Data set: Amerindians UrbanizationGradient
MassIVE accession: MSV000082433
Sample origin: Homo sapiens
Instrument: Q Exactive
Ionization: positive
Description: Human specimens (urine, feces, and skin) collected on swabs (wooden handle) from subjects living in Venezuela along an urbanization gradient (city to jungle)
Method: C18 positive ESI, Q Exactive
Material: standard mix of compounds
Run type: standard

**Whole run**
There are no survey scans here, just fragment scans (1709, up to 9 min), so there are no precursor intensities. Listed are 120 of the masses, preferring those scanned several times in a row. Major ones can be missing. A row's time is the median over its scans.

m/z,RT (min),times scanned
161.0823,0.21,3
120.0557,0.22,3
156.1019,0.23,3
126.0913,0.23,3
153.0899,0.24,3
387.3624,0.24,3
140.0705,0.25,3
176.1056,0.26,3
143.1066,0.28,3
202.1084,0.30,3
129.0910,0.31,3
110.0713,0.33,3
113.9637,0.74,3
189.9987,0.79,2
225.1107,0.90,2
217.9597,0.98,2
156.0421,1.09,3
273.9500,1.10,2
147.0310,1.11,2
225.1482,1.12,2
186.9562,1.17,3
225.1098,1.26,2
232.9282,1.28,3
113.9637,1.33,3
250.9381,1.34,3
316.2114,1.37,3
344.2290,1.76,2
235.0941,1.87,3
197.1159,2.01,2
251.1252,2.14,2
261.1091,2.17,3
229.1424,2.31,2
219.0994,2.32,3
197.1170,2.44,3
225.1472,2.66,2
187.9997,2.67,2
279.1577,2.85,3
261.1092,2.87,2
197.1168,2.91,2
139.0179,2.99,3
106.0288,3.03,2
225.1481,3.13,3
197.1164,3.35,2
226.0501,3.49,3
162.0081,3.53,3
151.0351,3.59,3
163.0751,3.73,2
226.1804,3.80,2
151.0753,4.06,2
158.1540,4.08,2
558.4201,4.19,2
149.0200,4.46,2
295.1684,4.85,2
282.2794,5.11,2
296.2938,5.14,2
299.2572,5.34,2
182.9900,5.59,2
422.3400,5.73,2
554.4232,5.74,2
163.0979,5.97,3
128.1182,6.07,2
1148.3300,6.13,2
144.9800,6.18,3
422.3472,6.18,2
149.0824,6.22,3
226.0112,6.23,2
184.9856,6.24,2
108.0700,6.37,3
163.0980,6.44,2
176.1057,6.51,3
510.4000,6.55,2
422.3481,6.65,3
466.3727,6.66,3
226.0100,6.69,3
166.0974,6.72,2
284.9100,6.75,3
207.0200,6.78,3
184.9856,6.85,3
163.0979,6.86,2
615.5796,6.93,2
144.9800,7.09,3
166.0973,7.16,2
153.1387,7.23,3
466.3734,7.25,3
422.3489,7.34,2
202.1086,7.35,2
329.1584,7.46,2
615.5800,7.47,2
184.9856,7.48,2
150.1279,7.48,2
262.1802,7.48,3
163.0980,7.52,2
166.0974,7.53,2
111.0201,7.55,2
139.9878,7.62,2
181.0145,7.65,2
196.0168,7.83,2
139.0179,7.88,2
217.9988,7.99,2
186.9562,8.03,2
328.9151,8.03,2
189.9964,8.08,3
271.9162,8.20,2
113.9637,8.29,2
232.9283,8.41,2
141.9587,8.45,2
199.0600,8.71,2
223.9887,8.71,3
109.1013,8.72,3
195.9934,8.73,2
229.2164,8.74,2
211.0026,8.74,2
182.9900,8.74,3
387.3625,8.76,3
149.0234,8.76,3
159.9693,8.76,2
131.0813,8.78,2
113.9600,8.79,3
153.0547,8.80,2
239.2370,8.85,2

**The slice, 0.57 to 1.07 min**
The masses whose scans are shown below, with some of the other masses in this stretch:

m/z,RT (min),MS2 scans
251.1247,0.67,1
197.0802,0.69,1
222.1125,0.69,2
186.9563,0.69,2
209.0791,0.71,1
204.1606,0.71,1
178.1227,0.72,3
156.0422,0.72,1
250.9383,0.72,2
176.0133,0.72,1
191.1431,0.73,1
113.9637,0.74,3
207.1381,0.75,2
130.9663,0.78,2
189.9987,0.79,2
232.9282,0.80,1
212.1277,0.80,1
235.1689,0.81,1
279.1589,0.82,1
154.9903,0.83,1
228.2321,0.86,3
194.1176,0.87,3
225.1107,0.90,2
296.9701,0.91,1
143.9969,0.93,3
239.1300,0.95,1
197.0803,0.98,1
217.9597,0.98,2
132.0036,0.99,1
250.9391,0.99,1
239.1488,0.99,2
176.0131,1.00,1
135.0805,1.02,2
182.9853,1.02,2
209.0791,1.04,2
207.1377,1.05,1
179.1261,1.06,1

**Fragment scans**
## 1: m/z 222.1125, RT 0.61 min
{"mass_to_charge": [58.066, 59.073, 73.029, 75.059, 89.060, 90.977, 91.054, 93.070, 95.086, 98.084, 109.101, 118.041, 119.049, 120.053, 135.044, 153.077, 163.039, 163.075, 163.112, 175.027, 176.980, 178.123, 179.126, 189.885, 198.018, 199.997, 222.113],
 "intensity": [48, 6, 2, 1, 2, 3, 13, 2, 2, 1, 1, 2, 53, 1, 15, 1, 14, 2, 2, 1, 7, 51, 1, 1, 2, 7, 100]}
Composition C12H16NO3+; not identified further. Confidence 1.00.
Peak formulas, by exact mass:
  58.066: C3H8N+
  91.054: C7H7+
  119.049: C8H7O+
  135.044: C8H7O2+ (C4H9NO lost)
  163.039: C9H7O3+ (C3H9N lost)
  178.123: C11H16NO+ (CO2 lost)
  222.113: C12H16NO3+ (precursor)
Structure candidates for C12H16NO3 [M]+, most likely first:
  0.09 C[N+](C)(C)CC(=O)c1ccc(C(=O)O)cc1 (in silico)
  0.07 C[N+](C)(C)C(C(=O)O)C(=O)c1ccccc1 (in silico)
  0.84 not listed

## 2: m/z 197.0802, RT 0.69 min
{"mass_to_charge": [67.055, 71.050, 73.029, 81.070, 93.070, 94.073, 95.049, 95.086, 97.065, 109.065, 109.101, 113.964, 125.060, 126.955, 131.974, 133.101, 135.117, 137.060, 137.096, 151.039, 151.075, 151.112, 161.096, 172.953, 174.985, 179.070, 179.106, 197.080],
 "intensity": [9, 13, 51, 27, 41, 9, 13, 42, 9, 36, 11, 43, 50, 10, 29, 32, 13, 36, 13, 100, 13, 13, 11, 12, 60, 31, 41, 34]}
Ion C10H13O4+, likely [M+H]+ of C10H12O4; structure open. Confidence 0.90.
Peak formulas, by exact mass:
  67.055: C5H7+
  71.050: C4H7O+
  73.029: C3H5O2+
  81.070: C6H9+
  93.070: C7H9+
  95.049: C6H7O+
  95.086: C7H11+
  97.065: C6H9O+
  109.065: C7H9O+ (C3H4O3 lost)
  109.101: C8H13+ (C2O4 lost)
  125.060: C7H9O2+ (C3H4O2 lost)
  137.060: C8H9O2+ (C2H4O2 lost)
  151.039: C8H7O3+ (C2H6O lost)
  151.075: C9H11O2+ (CH2O2 lost)
  179.070: C10H11O3+ (H2O lost)
  197.080: C10H13O4+ (precursor)

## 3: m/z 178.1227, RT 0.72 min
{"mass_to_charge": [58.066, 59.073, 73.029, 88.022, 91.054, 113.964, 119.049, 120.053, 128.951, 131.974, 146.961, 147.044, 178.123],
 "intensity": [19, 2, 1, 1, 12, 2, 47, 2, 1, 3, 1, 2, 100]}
Composition C11H16NO+; not identified further. Confidence 1.00.
Peak formulas, by exact mass:
  58.066: C3H8N+
  91.054: C7H7+ (C4H9NO lost)
  119.049: C8H7O+ (C3H9N lost)
  178.123: C11H16NO+ (precursor)
Structure candidates for C11H16NO [M]+, most likely first:
  0.15 (3-formylphenyl)methyl-trimethylazanium, C[N+](C)(C)Cc1cccc(C=O)c1
  0.15 (2-formylphenyl)methyl-trimethylazanium, C[N+](C)(C)Cc1ccccc1C=O
  0.15 trimethyl(phenacyl)azanium, C[N+](C)(C)CC(=O)c1ccccc1
  0.04 (4-formylphenyl)methyl-trimethylazanium, C[N+](C)(C)Cc1ccc(C=O)cc1
  0.51 not listed

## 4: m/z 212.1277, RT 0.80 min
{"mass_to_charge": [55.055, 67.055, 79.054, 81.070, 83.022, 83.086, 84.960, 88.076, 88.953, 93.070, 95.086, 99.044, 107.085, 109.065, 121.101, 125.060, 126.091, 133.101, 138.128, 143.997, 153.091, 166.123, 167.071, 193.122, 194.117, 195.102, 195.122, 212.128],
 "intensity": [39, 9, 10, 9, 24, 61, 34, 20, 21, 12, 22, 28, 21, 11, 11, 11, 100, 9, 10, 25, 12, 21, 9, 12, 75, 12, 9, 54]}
Composition C11H18NO3+; not identified further. Confidence 1.00.
Peak formulas, by exact mass:
  55.055: C4H7+
  67.055: C5H7+
  79.054: C6H7+
  81.070: C6H9+
  83.086: C6H11+
  88.076: C4H10NO+
  93.070: C7H9+
  95.086: C7H11+
  99.044: C5H7O2+
  107.085: C8H11+
  109.065: C7H9O+
  121.101: C9H13+ (C2H5NO3 lost)
  125.060: C7H9O2+ (C4H9NO lost)
  126.091: C7H12NO+ (C4H6O2 lost)
  133.101: C10H13+ (CH5NO3 lost)
  138.128: C9H16N+ (C2H2O3 lost)
  153.091: C9H13O2+ (C2H5NO lost)
  166.123: C10H16NO+ (CH2O2 lost)
  167.071: C9H11O3+ (C2H7N lost)
  194.117: C11H16NO2+ (H2O lost)
  195.102: C11H15O3+ (NH3 lost)
  212.128: C11H18NO3+ (precursor)

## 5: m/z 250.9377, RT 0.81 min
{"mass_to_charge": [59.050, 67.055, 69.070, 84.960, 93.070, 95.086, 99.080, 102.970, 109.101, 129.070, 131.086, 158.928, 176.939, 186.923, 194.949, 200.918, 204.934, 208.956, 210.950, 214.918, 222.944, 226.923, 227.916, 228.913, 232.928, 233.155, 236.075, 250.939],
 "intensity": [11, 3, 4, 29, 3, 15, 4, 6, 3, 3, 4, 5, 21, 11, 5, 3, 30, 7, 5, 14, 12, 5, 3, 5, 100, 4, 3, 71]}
Reads as inorganic or metal-containing ion. Confidence 0.80.

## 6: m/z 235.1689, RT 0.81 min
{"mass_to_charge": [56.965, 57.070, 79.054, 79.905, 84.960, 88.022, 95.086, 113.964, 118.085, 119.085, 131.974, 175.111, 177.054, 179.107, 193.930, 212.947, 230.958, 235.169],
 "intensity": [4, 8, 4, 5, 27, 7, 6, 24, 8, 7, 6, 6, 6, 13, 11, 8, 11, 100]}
Composition C15H23O2+; not identified further. This scan alone may not settle the call.

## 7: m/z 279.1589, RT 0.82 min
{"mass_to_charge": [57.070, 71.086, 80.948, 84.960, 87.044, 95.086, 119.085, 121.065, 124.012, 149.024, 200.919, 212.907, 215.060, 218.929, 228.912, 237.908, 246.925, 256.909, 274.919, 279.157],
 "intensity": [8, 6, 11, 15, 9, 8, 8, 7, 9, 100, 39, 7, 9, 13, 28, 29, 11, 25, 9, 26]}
Likely Diisobutyl phthalate, CC(C)COC(=O)c1ccccc1C(=O)OCC(C)C or a close isomer (C16H22O4, [M+H]+).

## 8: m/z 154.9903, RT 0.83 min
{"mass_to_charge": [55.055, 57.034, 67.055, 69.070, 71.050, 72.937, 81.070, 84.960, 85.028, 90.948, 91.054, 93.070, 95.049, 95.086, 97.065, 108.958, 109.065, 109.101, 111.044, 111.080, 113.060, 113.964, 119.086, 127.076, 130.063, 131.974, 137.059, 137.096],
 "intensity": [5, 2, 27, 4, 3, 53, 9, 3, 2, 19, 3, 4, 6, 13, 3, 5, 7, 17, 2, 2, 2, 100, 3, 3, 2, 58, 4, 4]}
Reads as inorganic or metal-containing ion. Confidence 0.80.

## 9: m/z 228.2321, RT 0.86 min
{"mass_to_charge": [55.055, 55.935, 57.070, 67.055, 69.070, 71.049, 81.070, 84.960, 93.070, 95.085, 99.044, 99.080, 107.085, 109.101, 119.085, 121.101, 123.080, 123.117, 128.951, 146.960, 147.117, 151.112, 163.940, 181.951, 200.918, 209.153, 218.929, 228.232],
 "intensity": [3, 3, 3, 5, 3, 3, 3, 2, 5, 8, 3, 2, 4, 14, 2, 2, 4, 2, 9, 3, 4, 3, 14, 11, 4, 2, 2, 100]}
Composition C14H30NO+; not identified further. This scan alone may not settle the call.

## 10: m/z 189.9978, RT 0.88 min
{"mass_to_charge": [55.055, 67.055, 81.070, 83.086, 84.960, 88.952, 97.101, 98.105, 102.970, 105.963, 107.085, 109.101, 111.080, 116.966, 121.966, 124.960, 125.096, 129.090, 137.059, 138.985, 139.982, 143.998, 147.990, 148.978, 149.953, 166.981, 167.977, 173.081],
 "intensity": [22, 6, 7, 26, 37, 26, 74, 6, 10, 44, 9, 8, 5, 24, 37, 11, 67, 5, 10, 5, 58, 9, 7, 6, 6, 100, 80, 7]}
Reads as inorganic or metal-containing ion. Confidence 0.80.

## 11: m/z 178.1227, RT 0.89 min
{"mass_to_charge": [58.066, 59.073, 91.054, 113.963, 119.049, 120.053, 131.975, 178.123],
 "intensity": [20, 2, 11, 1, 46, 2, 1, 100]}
Composition C11H16NO+; not identified further. Confidence 1.00. Likely class: Benzene and substituted derivatives.
Peak formulas, by exact mass:
  58.066: C3H8N+
  91.054: C7H7+ (C4H9NO lost)
  119.049: C8H7O+ (C3H9N lost)
  178.123: C11H16NO+ (precursor)
Structure candidates for C11H16NO [M]+, most likely first:
  0.31 (3-formylphenyl)methyl-trimethylazanium, C[N+](C)(C)Cc1cccc(C=O)c1
  0.27 (2-formylphenyl)methyl-trimethylazanium, C[N+](C)(C)Cc1ccccc1C=O
  0.16 trimethyl(phenacyl)azanium, C[N+](C)(C)CC(=O)c1ccccc1
  0.04 (4-formylphenyl)methyl-trimethylazanium, C[N+](C)(C)Cc1ccc(C=O)cc1
  0.22 not listed

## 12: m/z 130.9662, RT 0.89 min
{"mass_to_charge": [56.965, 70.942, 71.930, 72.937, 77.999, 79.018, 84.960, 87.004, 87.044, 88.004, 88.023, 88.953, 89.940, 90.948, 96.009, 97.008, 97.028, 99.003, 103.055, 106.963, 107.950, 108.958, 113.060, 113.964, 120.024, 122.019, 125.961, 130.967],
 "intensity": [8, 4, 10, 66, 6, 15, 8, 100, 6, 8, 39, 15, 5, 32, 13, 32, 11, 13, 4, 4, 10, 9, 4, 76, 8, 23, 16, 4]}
Probably not a sample metabolite as such: iron adduct ion, FeC2H5NO2+. Confidence 0.97.

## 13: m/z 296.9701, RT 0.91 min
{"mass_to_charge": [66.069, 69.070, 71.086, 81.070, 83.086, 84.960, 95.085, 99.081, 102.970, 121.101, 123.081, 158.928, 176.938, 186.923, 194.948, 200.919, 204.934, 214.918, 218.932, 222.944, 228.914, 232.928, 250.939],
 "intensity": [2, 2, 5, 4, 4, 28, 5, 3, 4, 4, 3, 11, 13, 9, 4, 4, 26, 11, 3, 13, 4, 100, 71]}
Reads as inorganic or metal-containing ion. Confidence 0.80.

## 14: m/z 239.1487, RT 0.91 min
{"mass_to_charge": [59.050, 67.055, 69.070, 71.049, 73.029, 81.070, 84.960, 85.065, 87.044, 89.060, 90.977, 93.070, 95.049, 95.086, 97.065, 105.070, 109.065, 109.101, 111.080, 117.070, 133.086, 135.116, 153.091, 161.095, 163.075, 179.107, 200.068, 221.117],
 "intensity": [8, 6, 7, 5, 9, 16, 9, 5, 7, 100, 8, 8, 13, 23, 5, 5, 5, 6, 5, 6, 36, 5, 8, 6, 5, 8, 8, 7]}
Likely pentaethylene glycol, OCCOCCOCCOCCOCCO (C10H22O6, [M+H]+). This scan alone may not settle the call. Confidence 0.78.
Peak formulas, by exact mass:
  59.050: C3H7O+
  67.055: C5H7+
  69.070: C5H9+
  71.049: C4H7O+
  73.029: C3H5O2+
  81.070: C6H9+
  85.065: C5H9O+
  87.044: C4H7O2+
  89.060: C4H9O2+ (piece *CCOCCO)
  93.070: C7H9+
  95.049: C6H7O+
  95.086: C7H11+
  97.065: C6H9O+
  105.070: C8H9+
  109.065: C7H9O+
  109.101: C8H13+
  111.080: C7H11O+
  117.070: C9H9+
  133.086: C6H13O3+ (piece *CCOCCOCCO)
  153.091: C9H13O2+
Structure candidates for C10H22O6 [M+H]+, most likely first:
  0.78 pentaethylene glycol, OCCOCCOCCOCCOCCO
  0.22 not listed

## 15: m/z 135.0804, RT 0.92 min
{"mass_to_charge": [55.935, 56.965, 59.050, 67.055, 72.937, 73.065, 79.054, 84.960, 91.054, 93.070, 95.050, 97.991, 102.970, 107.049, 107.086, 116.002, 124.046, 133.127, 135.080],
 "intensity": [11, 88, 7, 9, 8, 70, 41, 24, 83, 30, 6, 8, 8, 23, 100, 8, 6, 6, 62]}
Composition C9H11O+; not identified further. Confidence 1.00.
Peak formulas, by exact mass:
  59.050: C3H7O+ (C6H4 lost)
  67.055: C5H7+ (C4H4O lost)
  79.054: C6H7+ (C3H4O lost)
  91.054: C7H7+ (C2H4O lost)
  93.070: C7H9+ (C2H2O lost)
  95.050: C6H7O+ (C3H4 lost)
  107.049: C7H7O+ (C2H4 lost)
  107.086: C8H11+ (CO lost)
  135.080: C9H11O+ (precursor)

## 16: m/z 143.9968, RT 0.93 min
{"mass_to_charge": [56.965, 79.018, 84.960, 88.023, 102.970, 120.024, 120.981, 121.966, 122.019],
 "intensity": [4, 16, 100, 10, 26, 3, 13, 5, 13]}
Reads as inorganic or metal-containing ion. Confidence 0.80.

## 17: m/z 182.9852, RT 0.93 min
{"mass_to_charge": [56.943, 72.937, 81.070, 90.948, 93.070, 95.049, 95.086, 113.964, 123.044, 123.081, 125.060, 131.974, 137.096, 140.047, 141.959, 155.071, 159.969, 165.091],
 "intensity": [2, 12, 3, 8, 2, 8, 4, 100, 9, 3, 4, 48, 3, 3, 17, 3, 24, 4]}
Probably not a sample metabolite as such: iron adduct ion, FeC5H7N2O2+. Confidence 0.93.

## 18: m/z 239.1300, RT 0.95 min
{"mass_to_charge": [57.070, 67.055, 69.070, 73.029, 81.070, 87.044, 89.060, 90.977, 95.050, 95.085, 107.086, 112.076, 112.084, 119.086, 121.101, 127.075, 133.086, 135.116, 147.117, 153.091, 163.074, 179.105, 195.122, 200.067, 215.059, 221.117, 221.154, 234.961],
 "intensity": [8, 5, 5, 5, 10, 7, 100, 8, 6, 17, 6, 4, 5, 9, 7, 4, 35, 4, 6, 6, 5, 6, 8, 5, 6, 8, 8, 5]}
Low-mass fragments fit 147.117 C11H15+, 133.086 C6H13O3+, 121.101 C9H13+, 119.086 C9H11+, 107.086 C8H11+, 95.085 C7H11+, 95.050 C6H7O+, 89.060 C4H9O2+, 87.044 C4H7O2+, 81.070 C6H9+, 57.070 C4H9+.

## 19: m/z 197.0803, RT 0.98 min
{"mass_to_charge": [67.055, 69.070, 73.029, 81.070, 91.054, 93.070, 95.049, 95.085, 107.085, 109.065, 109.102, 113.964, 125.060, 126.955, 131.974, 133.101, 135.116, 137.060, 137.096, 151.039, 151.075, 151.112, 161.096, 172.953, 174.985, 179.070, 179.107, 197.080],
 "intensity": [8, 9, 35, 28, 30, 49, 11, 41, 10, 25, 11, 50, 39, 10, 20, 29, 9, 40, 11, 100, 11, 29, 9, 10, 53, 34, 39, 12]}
Ion C10H13O4+, likely [M+H]+ of C10H12O4; structure open. Confidence 0.75.
Peak formulas, by exact mass:
  67.055: C5H7+
  69.070: C5H9+
  73.029: C3H5O2+
  81.070: C6H9+
  91.054: C7H7+
  93.070: C7H9+
  95.049: C6H7O+
  95.085: C7H11+
  107.085: C8H11+ (C2H2O4 lost)
  109.065: C7H9O+ (C3H4O3 lost)
  109.102: C8H13+ (C2O4 lost)
  125.060: C7H9O2+ (C3H4O2 lost)
  137.060: C8H9O2+ (C2H4O2 lost)
  151.039: C8H7O3+ (C2H6O lost)
  151.075: C9H11O2+ (CH2O2 lost)
  179.070: C10H11O3+ (H2O lost)
  197.080: C10H13O4+ (precursor)

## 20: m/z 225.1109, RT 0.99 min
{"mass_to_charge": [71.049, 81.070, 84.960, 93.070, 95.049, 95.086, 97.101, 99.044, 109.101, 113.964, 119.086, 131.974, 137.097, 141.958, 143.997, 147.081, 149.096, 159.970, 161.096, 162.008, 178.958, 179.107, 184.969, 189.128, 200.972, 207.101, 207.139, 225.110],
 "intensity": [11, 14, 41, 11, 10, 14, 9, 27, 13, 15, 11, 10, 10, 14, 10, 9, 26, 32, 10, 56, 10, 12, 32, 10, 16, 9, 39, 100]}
Best ion formula, uncertain: C10H18NaO4+.

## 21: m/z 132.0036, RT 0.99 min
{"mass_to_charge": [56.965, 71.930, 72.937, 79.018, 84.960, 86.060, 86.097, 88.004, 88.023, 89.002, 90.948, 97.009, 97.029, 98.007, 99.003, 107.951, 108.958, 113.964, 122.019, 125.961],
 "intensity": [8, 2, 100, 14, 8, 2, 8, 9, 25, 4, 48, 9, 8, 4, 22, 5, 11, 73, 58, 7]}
No annotation.

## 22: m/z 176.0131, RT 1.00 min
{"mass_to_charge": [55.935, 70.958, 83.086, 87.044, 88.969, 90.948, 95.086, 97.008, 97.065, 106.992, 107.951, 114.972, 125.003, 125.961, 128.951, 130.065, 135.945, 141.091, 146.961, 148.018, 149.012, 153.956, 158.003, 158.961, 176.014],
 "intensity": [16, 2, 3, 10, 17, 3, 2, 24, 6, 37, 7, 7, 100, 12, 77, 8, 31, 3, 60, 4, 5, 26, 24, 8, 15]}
Mass differences fit H2O to 158.003.

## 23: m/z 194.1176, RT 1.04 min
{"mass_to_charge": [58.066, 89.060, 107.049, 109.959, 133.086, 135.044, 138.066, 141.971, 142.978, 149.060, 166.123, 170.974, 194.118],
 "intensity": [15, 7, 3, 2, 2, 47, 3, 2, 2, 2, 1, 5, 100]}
[M]+ of C11H16NO2; best candidate, uncertain: (4-carboxyphenyl)methyl-trimethylazanium, C[N+](C)(C)Cc1ccc(C(=O)O)cc1. Confidence 0.54.
Peak formulas, by exact mass:
  58.066: C3H8N+
  107.049: C7H7O+ (C4H9NO lost)
  135.044: C8H7O2+ (C3H9N lost)
  194.118: C11H16NO2+ (precursor)
Structure candidates for C11H16NO2 [M]+, most likely first:
  0.54 (4-carboxyphenyl)methyl-trimethylazanium, C[N+](C)(C)Cc1ccc(C(=O)O)cc1
  0.06 (3-carboxyphenyl)methyl-trimethylazanium, C[N+](C)(C)Cc1cccc(C(=O)O)c1
  0.40 not listed

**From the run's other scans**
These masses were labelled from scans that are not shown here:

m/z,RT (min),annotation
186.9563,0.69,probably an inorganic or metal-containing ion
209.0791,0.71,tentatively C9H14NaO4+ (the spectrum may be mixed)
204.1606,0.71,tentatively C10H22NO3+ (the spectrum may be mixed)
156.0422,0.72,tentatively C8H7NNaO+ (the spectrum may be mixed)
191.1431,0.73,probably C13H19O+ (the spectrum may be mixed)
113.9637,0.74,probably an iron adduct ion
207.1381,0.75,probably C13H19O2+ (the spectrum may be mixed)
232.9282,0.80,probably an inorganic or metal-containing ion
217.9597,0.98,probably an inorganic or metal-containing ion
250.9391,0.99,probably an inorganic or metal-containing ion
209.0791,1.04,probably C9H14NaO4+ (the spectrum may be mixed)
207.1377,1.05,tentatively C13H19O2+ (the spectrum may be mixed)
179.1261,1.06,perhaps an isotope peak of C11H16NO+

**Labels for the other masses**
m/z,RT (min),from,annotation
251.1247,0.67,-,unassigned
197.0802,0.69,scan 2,probably C10H12O4 [M+H]+
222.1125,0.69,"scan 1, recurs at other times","C12H16NO3+ (perhaps background, or a peak's tail)"
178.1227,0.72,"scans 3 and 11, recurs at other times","C11H16NO+ (perhaps background, or a peak's tail)"
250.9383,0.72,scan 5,probably an inorganic or metal-containing ion
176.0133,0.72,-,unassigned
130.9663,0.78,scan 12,probably an iron adduct ion
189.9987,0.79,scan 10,probably an inorganic or metal-containing ion
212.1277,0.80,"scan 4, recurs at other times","C11H18NO3+ (perhaps background, or a peak's tail)"
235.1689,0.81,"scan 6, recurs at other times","probably C15H23O2+ (perhaps background, or a peak's tail)"
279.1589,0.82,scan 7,"likely Diisobutyl phthalate or an isomer, C16H22O4 [M+H]+, usually a lab contaminant"
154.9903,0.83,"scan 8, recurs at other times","probably an inorganic or metal-containing ion (perhaps background, or a peak's tail)"
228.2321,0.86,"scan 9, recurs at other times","probably C14H30NO+ (perhaps background, or a peak's tail)"
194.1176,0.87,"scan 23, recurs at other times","tentatively (4-carboxyphenyl)methyl-trimethylazanium, C11H16NO2 [M]+, usually a lab contaminant (perhaps background, or a peak's tail)"
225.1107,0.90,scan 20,tentatively C10H18NaO4+
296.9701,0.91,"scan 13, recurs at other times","probably an inorganic or metal-containing ion (perhaps background, or a peak's tail)"
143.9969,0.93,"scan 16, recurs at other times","probably an inorganic or metal-containing ion (perhaps background, or a peak's tail)"
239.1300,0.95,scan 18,unassigned
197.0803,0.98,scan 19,probably C10H12O4 [M+H]+
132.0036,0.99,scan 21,unassigned
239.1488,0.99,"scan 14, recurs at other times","likely pentaethylene glycol, C10H22O6 [M+H]+, usually a lab contaminant (perhaps background, or a peak's tail)"
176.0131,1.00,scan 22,unassigned
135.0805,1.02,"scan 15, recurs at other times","C9H11O+ (perhaps background, or a peak's tail)"
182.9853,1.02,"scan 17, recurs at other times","probably an iron adduct ion (perhaps background, or a peak's tail)"